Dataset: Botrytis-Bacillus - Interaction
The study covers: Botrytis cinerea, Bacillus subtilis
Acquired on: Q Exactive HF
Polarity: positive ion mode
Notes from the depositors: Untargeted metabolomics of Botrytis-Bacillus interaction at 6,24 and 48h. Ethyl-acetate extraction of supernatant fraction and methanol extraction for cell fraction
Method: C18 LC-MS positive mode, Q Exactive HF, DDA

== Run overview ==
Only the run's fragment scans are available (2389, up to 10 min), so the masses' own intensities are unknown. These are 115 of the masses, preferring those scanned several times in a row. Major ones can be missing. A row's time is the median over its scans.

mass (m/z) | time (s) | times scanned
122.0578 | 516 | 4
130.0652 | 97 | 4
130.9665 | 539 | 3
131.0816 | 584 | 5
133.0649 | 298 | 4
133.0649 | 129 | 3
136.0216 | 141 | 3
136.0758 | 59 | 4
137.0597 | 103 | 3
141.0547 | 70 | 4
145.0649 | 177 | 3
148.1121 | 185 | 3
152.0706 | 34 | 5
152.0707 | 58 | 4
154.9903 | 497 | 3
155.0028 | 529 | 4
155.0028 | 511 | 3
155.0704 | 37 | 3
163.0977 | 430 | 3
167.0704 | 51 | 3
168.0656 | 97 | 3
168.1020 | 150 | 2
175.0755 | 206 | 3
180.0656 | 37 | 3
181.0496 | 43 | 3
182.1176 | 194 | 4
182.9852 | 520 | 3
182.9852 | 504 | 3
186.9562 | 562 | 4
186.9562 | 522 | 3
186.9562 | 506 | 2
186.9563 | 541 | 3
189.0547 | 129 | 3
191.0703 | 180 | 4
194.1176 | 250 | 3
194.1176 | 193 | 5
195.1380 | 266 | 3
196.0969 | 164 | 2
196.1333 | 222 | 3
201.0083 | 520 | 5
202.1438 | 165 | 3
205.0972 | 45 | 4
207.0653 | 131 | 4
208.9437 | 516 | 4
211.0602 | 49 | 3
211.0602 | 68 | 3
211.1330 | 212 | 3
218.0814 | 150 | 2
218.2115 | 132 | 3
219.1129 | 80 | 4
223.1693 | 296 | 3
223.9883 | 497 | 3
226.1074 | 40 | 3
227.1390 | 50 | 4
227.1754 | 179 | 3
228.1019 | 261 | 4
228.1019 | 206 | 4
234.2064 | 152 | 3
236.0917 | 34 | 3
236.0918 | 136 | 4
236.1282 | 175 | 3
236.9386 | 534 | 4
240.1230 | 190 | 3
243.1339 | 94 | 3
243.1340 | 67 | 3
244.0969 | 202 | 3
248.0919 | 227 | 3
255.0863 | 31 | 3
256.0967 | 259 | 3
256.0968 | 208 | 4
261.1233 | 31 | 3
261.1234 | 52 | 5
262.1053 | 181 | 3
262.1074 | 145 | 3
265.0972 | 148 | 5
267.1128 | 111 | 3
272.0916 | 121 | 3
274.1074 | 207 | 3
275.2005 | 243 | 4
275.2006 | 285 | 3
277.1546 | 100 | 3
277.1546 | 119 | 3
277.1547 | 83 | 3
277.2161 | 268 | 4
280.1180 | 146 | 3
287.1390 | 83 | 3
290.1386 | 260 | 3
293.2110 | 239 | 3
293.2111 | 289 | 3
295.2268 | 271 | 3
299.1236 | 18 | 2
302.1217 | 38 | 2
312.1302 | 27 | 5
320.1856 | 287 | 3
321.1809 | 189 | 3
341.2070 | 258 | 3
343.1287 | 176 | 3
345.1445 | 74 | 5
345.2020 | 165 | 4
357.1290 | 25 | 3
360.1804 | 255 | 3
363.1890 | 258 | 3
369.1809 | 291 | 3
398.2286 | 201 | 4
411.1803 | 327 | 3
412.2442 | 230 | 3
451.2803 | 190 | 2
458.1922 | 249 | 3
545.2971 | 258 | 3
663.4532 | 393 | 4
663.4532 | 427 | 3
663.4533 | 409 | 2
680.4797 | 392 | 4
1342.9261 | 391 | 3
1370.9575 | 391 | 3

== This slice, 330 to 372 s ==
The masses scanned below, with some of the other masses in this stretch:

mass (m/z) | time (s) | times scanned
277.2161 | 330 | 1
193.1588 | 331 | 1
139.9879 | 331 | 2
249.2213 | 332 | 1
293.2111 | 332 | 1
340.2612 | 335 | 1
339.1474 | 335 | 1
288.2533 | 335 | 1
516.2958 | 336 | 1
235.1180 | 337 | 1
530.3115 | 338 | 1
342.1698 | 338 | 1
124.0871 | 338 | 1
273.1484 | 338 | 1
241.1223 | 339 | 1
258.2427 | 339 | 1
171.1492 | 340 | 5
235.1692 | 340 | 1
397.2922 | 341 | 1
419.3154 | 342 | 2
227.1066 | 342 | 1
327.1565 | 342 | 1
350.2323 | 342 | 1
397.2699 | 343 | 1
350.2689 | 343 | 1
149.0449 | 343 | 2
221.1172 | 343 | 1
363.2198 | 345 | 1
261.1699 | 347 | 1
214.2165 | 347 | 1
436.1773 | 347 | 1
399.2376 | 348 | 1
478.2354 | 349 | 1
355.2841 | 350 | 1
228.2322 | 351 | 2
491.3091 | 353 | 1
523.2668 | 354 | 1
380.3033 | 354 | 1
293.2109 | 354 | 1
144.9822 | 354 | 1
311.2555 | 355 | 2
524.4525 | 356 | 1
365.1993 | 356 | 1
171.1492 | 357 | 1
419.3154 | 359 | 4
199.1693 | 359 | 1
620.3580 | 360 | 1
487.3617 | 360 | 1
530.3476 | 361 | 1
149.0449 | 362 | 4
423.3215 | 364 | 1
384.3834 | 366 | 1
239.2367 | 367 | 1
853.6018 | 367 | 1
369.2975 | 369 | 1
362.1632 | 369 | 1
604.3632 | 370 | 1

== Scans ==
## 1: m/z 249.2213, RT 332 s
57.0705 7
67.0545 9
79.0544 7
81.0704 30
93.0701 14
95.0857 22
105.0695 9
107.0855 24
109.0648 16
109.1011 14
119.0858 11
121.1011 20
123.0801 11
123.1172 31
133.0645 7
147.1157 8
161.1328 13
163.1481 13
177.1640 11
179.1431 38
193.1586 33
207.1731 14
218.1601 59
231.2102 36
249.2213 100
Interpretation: Composition C17H29O+; not identified further. (p = 1.00).
Assigned peaks:
  249.2213 precursor
  193.1586 C13H21O+ (C4H8 lost)
  179.1431 C12H19O+ (C5H10 lost)
  177.1640 C13H21+ (C4H8O lost)
  163.1481 C12H19+ (C5H10O lost)
  161.1328 C12H17+ (C5H12O lost)
  123.1172 C9H15+ (C8H14O lost)
  123.0801 C8H11O+ (C9H18 lost)
  121.1011 C9H13+ (C8H16O lost)
  119.0858 C9H11+ (C8H18O lost)
  109.1011 C8H13+ (C9H16O lost)
  109.0648 C7H9O+ (C10H20 lost)
  107.0855 C8H11+ (C9H18O lost)
  105.0695 C8H9+ (C9H20O lost)
  95.0857 C7H11+ (C10H18O lost)
  93.0701 C7H9+ (C10H20O lost)
  81.0704 C6H9+ (C11H20O lost)
  79.0544 C6H7+ (C11H22O lost)
  67.0545 C5H7+ (C12H22O lost)
  57.0705 C4H9+ (C13H20O lost)

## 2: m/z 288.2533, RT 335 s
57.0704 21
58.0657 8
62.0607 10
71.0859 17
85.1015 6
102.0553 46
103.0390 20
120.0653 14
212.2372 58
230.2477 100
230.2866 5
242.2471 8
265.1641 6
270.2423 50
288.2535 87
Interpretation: Ion C16H34NO3+, likely [M+H]+ of C16H33NO3; structure open. (p = 0.97).
Assigned peaks:
  288.2535 precursor
  230.2477 C14H32NO+ (C2H2O2 lost)
  212.2372 C14H30N+ (C2H4O3 lost)
  120.0653 C4H10NO3+ (C12H24 lost)
  103.0390 C4H7O3+ (C12H27N lost)
  102.0553 C4H8NO2+ (C12H26O lost)
  85.1015 C6H13+
  71.0859 C5H11+
  62.0607 C2H8NO+
  58.0657 C3H8N+
  57.0704 C4H9+

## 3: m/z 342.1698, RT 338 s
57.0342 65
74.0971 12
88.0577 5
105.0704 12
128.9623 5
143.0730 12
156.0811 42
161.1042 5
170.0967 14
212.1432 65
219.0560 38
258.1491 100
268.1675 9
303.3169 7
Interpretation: Composition C20H24NO4+; not identified further. (p = 1.00).
Assigned peaks:
  258.1491 C16H20NO2+ (C4H4O2 lost)
  212.1432 C15H18N+ (C5H6O4 lost)
  170.0967 C12H12N+ (C8H12O4 lost)
  156.0811 C11H10N+ (C9H14O4 lost)
  143.0730 C10H9N+•
  105.0704 C8H9+
  74.0971 C4H12N+
  57.0342 C3H5O+

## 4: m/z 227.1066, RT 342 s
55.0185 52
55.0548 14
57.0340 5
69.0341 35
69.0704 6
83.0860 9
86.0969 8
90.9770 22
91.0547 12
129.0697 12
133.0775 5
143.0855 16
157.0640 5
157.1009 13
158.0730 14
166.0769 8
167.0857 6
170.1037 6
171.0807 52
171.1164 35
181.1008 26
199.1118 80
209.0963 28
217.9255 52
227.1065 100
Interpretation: Neutral losses: H2O to 209.0963, CO to 199.1118, CH2O2 to 181.1008. By mass alone: 143.0855 C11H11+, 129.0697 C10H9+, 91.0547 C7H7+, 86.0969 C5H12N+, 83.0860 C6H11+, 69.0704 C5H9+, 69.0341 C4H5O+, 57.0340 C3H5O+, 55.0548 C4H7+. Possible markers: 91.0547 (benzyl or tropylium).

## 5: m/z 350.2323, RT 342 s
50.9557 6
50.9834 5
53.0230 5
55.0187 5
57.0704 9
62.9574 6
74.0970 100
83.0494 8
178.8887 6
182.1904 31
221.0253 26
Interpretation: Composition C20H32NO4+; not identified further. (p = 0.91).
Ranked candidates for C20H28O4 [M+NH4]+:
  Hulupone, CC(C)=CCC1(CC=C(C)C)C(=O)C(O)=C(C(=O)CC(C)C)C1=O (12%)
  something else (88%)
Assigned peaks:
  182.1904 C12H24N+ (C8H8O4 lost)
  83.0494 C5H7O+
  74.0970 C4H12N+
  57.0704 C4H9+
  55.0187 C3H3O+

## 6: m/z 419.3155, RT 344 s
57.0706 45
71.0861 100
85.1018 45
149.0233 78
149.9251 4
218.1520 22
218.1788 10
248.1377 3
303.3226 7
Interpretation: Ion C26H43O4+, likely [M+H]+ of C26H42O4; structure open. (p = 0.96). Likely class: Benzene and substituted derivatives.
Assigned peaks:
  149.0233 C8H5O3+
  85.1018 C6H13+
  71.0861 C5H11+
  57.0706 C4H9+

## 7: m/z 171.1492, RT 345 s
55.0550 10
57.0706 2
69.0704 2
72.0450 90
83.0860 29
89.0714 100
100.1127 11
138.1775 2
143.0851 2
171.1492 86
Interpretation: Ion C9H19N2O+, likely [M+H]+ of C9H18N2O; structure open. (p = 0.89).
Ranked candidates for C9H18N2O [M+H]+:
  3-Cyclohexyl-1,1-dimethylurea, CN(C)C(=O)NC1CCCCC1 (28%)
  something else (72%)
Assigned peaks:
  171.1492 precursor
  100.1127 C6H14N+ (C3H5NO lost)
  89.0714 C3H9N2O+ (C6H10 lost)
  83.0860 C6H11+ (C3H8N2O lost)
  72.0450 C3H6NO+ (C6H13N lost)
  55.0550 C4H7+ (C5H12N2O lost)

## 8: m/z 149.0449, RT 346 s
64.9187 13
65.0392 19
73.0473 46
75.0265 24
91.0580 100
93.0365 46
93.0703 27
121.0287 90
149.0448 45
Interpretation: Unassigned.

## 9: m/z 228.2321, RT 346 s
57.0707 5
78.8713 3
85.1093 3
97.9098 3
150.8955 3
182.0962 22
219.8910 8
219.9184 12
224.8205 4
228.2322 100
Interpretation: Tentative composition C14H30NO+. A better scan would help confirm this.

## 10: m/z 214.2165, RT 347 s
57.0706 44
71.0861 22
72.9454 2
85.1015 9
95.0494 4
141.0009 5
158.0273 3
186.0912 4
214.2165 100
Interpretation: Composition C13H28NO+; not identified further. (p = 1.00).
Assigned peaks:
  214.2165 precursor
  85.1015 C6H13+ (C7H15NO lost)
  71.0861 C5H11+ (C8H17NO lost)
  57.0706 C4H9+ (C9H19NO lost)

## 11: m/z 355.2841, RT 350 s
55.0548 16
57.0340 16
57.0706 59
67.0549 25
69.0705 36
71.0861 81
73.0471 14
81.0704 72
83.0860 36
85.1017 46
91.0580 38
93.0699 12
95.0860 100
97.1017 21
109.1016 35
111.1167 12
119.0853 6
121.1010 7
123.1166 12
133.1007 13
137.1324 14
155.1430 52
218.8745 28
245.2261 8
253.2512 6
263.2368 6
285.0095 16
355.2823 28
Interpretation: Composition C21H39O4+; not identified further. (p = 1.00).
Assigned peaks:
  355.2823 precursor
  263.2368 C18H31O+ (C3H8O3 lost)
  245.2261 C18H29+
  155.1430 C10H19O+
  137.1324 C10H17+
  133.1007 C10H13+
  123.1166 C9H15+
  121.1010 C9H13+
  119.0853 C9H11+
  111.1167 C8H15+
  109.1016 C8H13+
  97.1017 C7H13+
  95.0860 C7H11+
  93.0699 C7H9+
  85.1017 C6H13+
  83.0860 C6H11+
  81.0704 C6H9+
  71.0861 C5H11+
  69.0705 C5H9+
  67.0549 C5H7+
  57.0706 C4H9+
  57.0340 C3H5O+
  55.0548 C4H7+

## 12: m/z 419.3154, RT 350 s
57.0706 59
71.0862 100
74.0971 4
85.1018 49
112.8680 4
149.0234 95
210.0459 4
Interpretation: Ion C26H43O4+, likely [M+H]+ of C26H42O4; structure open. (p = 0.98). Likely class: Benzene and substituted derivatives.
Assigned peaks:
  149.0234 C8H5O3+
  85.1018 C6H13+
  71.0862 C5H11+
  57.0706 C4H9+

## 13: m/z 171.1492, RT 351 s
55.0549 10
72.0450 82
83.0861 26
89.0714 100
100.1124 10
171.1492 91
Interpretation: Ion C9H19N2O+, likely [M+H]+ of C9H18N2O; structure open. (p = 0.90).
Ranked candidates for C9H18N2O [M+H]+:
  3-Cyclohexyl-1,1-dimethylurea, CN(C)C(=O)NC1CCCCC1 (28%)
  something else (72%)
Assigned peaks:
  171.1492 precursor
  100.1124 C6H14N+ (C3H5NO lost)
  89.0714 C3H9N2O+ (C6H10 lost)
  83.0861 C6H11+ (C3H8N2O lost)
  72.0450 C3H6NO+ (C6H13N lost)
  55.0549 C4H7+ (C5H12N2O lost)

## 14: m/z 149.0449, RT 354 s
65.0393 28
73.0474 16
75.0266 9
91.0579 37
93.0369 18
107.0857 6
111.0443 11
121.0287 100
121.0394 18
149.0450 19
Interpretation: By mass alone: 121.0394 C6H5N2O+, 111.0443 C6H7O2+.

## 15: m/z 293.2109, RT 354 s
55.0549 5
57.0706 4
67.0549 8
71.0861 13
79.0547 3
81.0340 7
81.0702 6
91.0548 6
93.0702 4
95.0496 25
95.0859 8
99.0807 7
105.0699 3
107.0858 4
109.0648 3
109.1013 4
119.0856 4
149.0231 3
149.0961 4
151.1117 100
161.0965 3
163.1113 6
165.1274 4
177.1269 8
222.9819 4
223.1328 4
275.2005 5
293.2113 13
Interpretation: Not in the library, but it fragments like FA 18:3;O offset by -2.0157 = -H2. So [M+H]+ of C18H28O3. The link is tentative.
Assigned peaks:
  293.2113 precursor
  275.2005 C18H27O2+ (H2O lost)
  177.1269 C12H17O+ (C6H12O2 lost)
  165.1274 C11H17O+ (C7H12O2 lost)
  163.1113 C11H15O+ (C7H14O2 lost)
  151.1117 C10H15O+ (C8H14O2 lost)
  149.0961 C10H13O+ (C8H16O2 lost)
  119.0856 C9H11+ (C9H18O3 lost)
  109.1013 C8H13+ (C10H16O3 lost)
  109.0648 C7H9O+ (C11H20O2 lost)
  107.0858 C8H11+ (C10H18O3 lost)
  105.0699 C8H9+ (C10H20O3 lost)
  99.0807 C6H11O+ (C12H18O2 lost)
  95.0859 C7H11+ (C11H18O3 lost)
  95.0496 C6H7O+ (C12H22O2 lost)
  93.0702 C7H9+
  91.0548 C7H7+
  81.0702 C6H9+
  81.0340 C5H5O+
  79.0547 C6H7+
  71.0861 C5H11+
  67.0549 C5H7+
  57.0706 C4H9+
  55.0549 C4H7+

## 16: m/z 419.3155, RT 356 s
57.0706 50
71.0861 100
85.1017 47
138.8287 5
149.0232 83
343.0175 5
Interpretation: Ion C26H43O4+, likely [M+H]+ of C26H42O4; structure open. (p = 0.98). Likely class: Benzene and substituted derivatives.
Assigned peaks:
  149.0232 C8H5O3+
  85.1017 C6H13+
  71.0861 C5H11+
  57.0706 C4H9+

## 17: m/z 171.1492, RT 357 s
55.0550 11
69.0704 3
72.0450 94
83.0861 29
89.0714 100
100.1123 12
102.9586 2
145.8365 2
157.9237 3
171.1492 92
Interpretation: Ion C9H19N2O+, likely [M+H]+ of C9H18N2O; structure open. (p = 0.90).
Ranked candidates for C9H18N2O [M+H]+:
  3-Cyclohexyl-1,1-dimethylurea, CN(C)C(=O)NC1CCCCC1 (28%)
  something else (72%)
Assigned peaks:
  171.1492 precursor
  100.1123 C6H14N+ (C3H5NO lost)
  89.0714 C3H9N2O+ (C6H10 lost)
  83.0861 C6H11+ (C3H8N2O lost)
  72.0450 C3H6NO+ (C6H13N lost)
  55.0550 C4H7+ (C5H12N2O lost)

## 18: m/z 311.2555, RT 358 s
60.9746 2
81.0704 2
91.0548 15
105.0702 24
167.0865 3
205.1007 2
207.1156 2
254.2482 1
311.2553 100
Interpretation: Composition C17H36NaO3+; not identified further. This ion alone may not settle the call.

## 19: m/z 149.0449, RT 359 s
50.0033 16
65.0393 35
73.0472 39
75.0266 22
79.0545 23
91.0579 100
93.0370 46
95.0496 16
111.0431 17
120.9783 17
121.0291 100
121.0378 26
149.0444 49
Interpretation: By mass alone: 95.0496 C6H7O+, 79.0545 C6H7+.

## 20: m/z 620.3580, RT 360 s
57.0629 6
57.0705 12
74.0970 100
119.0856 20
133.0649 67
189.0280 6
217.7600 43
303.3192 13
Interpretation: By mass alone: 119.0856 C9H11+, 74.0970 C4H12N+, 57.0705 C4H9+.

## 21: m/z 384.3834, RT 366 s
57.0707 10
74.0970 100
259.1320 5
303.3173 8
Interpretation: Composition C24H50NO2+; not identified further. (p = 0.99). Likely class: Fatty Acyls.
Assigned peaks:
  74.0970 C4H12N+
  57.0707 C4H9+

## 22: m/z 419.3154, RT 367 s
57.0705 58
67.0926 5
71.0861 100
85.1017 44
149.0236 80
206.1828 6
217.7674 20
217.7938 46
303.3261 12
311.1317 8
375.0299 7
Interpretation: Ion C26H43O4+, likely [M+H]+ of C26H42O4; structure open. (p = 0.94). Likely class: Benzene and substituted derivatives.
Assigned peaks:
  149.0236 C8H5O3+
  85.1017 C6H13+
  71.0861 C5H11+
  57.0705 C4H9+

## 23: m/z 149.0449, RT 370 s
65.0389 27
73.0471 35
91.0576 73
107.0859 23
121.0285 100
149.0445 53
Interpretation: Unassigned.

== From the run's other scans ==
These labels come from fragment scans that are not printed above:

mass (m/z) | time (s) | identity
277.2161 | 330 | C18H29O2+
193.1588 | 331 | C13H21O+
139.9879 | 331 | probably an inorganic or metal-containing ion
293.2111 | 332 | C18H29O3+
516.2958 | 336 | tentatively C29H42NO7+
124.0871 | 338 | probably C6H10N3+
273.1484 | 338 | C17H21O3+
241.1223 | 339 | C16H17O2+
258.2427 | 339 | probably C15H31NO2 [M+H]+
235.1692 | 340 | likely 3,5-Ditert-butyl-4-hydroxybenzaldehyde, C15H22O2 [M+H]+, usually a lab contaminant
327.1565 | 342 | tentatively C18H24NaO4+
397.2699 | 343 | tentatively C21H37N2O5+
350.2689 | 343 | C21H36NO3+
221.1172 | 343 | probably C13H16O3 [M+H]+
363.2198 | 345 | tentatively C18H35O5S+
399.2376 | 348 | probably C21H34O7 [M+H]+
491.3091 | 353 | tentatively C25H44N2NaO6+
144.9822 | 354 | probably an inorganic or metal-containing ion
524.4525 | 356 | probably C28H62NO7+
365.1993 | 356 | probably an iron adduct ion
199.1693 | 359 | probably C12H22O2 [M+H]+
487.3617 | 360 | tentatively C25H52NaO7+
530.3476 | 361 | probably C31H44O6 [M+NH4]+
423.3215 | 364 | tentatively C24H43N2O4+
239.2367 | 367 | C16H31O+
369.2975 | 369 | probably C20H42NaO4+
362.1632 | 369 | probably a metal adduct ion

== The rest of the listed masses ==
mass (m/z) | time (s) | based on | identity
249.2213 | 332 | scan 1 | C17H29O+
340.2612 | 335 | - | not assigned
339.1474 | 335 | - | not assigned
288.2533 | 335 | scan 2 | probably C16H33NO3 [M+H]+
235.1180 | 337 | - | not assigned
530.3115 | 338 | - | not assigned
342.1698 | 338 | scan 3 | C20H24NO4+
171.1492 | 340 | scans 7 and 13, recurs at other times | probably C9H18N2O [M+H]+ (perhaps background, or a peak's tail)
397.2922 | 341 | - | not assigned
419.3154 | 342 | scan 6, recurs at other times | probably C26H42O4 [M+H]+ (perhaps background, or a peak's tail)
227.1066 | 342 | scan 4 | not assigned
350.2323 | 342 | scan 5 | C20H32NO4+
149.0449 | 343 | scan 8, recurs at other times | not assigned (perhaps background, or a peak's tail)
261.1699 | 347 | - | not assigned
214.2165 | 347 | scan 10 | C13H28NO+
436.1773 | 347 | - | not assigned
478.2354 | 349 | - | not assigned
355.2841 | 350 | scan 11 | C21H39O4+
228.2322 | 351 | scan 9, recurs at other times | tentatively C14H30NO+ (perhaps background, or a peak's tail)
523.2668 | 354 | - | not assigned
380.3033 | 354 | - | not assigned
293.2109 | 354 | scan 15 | probably C18H28O3 [M+H]+
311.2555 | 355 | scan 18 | probably C17H36NaO3+
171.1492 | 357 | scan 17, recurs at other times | probably C9H18N2O [M+H]+ (perhaps background, or a peak's tail)
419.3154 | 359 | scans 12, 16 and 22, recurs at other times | probably C26H42O4 [M+H]+ (perhaps background, or a peak's tail)
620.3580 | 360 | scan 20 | not assigned
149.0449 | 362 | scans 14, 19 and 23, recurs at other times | not assigned (perhaps background, or a peak's tail)
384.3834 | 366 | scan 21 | C24H50NO2+
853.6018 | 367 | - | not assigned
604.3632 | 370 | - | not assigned